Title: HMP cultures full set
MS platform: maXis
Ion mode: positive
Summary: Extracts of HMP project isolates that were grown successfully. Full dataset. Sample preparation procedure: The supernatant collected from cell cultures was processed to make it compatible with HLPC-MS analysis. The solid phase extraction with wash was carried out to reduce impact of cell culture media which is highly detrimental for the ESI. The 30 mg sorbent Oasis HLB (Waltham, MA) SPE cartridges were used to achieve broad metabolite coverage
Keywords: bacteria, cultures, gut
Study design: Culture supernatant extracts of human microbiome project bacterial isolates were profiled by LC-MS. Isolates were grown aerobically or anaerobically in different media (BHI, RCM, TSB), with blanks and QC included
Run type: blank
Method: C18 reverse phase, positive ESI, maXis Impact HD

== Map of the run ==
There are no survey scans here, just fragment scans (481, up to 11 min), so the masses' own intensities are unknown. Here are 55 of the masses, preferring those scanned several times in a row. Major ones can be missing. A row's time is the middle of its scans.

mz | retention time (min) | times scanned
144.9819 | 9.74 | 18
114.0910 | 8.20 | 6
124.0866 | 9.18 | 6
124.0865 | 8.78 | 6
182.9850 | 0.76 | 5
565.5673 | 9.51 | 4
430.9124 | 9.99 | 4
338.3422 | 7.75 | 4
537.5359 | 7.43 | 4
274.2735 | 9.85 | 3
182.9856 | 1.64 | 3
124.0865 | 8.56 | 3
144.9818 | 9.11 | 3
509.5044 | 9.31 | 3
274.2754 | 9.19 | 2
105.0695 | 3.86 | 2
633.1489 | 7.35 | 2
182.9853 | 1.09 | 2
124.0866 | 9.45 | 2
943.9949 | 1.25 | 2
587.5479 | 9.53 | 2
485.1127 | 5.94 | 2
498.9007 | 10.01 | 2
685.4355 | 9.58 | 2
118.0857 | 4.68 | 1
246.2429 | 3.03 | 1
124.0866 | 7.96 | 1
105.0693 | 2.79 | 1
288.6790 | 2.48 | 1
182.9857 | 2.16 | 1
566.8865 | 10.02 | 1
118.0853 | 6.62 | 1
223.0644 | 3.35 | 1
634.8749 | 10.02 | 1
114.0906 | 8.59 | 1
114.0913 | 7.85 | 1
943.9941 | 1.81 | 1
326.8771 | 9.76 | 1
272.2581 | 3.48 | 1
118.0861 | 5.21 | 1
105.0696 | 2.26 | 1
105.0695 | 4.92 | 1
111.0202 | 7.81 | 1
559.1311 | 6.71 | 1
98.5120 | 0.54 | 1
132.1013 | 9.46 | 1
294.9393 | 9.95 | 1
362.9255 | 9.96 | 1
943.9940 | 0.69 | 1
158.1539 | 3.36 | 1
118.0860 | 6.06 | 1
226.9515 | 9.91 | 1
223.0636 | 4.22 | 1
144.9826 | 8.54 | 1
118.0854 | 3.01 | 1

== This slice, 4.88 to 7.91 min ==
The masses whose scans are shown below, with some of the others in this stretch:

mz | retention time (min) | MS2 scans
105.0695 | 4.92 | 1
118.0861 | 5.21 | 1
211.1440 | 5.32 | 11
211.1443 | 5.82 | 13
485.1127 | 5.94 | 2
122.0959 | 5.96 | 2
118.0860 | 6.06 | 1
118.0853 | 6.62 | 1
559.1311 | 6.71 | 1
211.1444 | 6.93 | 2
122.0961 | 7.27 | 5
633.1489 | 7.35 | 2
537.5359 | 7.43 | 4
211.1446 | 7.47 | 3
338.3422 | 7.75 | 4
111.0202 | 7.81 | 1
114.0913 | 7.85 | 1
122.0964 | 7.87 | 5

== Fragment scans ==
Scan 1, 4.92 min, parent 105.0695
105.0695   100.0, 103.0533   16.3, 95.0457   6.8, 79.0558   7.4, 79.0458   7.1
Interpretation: Composition C8H9+; not identified further. A better scan would help confirm this.

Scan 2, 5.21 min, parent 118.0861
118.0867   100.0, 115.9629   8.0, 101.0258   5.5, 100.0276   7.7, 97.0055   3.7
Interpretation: Best ion formula, uncertain: C5H12NO2+.

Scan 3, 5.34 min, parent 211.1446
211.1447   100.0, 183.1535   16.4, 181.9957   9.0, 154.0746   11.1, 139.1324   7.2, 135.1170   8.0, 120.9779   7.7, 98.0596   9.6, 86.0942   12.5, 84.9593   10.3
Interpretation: Best ion formula, uncertain: C11H19N2O2+.

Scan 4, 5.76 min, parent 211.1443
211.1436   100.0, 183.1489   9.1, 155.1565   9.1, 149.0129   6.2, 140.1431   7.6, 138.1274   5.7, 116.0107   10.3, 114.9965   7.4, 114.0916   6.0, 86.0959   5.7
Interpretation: Best ion formula, uncertain: C11H19N2O2+.

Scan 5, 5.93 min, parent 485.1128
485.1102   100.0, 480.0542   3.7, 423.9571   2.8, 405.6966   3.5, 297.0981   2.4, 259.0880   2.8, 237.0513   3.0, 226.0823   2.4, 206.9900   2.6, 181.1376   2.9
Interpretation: Best ion formula, uncertain: C23H21F3N2NaO3S+. This ion alone may not settle the call.

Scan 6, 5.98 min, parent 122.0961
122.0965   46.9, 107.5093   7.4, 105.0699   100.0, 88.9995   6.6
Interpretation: Best ion formula, uncertain: C8H12N+. A better scan would help confirm this. Estimated probability 0.89.
Peak assignments: m/z 105.0699 C8H9+; m/z 122.0965 C8H12N+ (precursor)

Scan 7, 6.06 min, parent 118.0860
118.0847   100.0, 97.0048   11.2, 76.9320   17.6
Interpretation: Best ion formula, uncertain: C5H12NO2+. A better scan would help confirm this.

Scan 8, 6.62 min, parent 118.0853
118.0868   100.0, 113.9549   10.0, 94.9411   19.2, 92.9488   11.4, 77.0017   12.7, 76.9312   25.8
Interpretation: Best ion formula, uncertain: C5H12NO2+. A better scan would help confirm this.

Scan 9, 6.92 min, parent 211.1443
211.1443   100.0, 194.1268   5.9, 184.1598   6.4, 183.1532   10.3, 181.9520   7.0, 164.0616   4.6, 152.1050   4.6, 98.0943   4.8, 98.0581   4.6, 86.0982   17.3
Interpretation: Ion C11H19N2O2+, likely [M+H]+ of C11H18N2O2; structure open.

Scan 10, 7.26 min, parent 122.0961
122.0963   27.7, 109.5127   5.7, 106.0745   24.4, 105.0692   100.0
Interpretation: Composition C8H12N+; not identified further. Estimated probability 0.92.
Peak assignments: m/z 105.0692 C8H9+; m/z 122.0963 C8H12N+ (precursor)

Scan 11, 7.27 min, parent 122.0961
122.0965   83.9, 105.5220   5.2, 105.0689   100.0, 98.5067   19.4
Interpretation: Composition C8H12N+; not identified further. Estimated probability 0.92. Class: Benzene and substituted derivatives. A better scan would help confirm this.
Peak assignments: m/z 105.0689 C8H9+; m/z 122.0965 C8H12N+ (precursor)

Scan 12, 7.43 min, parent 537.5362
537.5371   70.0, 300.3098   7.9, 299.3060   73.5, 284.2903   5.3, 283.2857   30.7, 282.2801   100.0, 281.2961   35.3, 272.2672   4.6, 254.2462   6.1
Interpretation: Tentatively N-[2-(hexadecanoylamino)ethyl]hexadecanamide, CCCCCCCCCCCCCCCC(=O)NCCNC(=O)CCCCCCCCCCCCCCC or a related isomer (C34H68N2O2, [M+H]+). Estimated probability 0.65. Class: Fatty Acyls.
Peak assignments: m/z 254.2462 C16H32NO+; m/z 281.2961 C18H37N2+; m/z 282.2801 C18H36NO+; m/z 299.3060 C18H39N2O+; m/z 537.5371 C34H69N2O2+ (precursor)

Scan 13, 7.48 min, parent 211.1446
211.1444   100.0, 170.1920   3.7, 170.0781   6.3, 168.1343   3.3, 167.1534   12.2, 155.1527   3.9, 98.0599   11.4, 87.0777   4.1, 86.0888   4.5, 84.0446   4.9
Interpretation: Best ion formula, uncertain: C11H19N2O2+. Estimated probability 0.68.
Peak assignments: m/z 84.0446 C4H6NO+; m/z 98.0599 C5H8NO+; m/z 155.1527 C9H19N2+; m/z 167.1534 C10H19N2+; m/z 211.1444 C11H19N2O2+ (precursor)

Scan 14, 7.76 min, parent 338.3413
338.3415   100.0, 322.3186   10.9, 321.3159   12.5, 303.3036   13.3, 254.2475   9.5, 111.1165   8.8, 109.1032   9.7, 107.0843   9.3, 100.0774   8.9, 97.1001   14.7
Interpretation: Likely the lipid FA 22:1 amide (C22H43NO, [M+H]+).

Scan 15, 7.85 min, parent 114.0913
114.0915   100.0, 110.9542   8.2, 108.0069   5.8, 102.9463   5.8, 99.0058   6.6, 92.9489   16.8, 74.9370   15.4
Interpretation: Best ion formula, uncertain: C6H12NO+.

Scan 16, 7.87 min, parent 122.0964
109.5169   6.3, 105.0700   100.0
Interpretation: Composition C8H12N+; not identified further. Estimated probability 0.99.
Peak assignments: m/z 105.0700 C8H9+

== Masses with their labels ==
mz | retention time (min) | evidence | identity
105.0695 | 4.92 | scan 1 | probably C8H9+
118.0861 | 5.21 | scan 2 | tentatively C5H12NO2+
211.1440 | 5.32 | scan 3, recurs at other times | tentatively C11H19N2O2+ (perhaps background, or a peak's tail)
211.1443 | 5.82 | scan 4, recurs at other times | tentatively C11H19N2O2+ (perhaps background, or a peak's tail)
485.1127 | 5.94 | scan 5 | tentatively C23H21F3N2NaO3S+
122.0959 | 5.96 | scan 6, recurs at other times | tentatively C8H12N+ (perhaps background, or a peak's tail)
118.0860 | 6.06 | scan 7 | tentatively C5H12NO2+
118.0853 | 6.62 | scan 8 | tentatively C5H12NO2+
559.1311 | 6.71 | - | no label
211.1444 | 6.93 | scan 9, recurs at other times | probably C11H18N2O2 [M+H]+ (perhaps background, or a peak's tail)
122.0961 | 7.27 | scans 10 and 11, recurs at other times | C8H12N+ (perhaps background, or a peak's tail)
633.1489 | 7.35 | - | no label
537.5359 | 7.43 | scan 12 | tentatively N-[2-(hexadecanoylamino)ethyl]hexadecanamide or an isomer, C34H68N2O2 [M+H]+, usually a lab contaminant
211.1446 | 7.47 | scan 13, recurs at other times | tentatively C11H19N2O2+ (perhaps background, or a peak's tail)
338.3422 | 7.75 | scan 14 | likely FA 22:1 amide, C22H43NO [M+H]+, usually a lab contaminant
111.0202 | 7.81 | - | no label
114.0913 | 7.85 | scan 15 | tentatively C6H12NO+
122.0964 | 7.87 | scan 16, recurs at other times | C8H12N+ (perhaps background, or a peak's tail)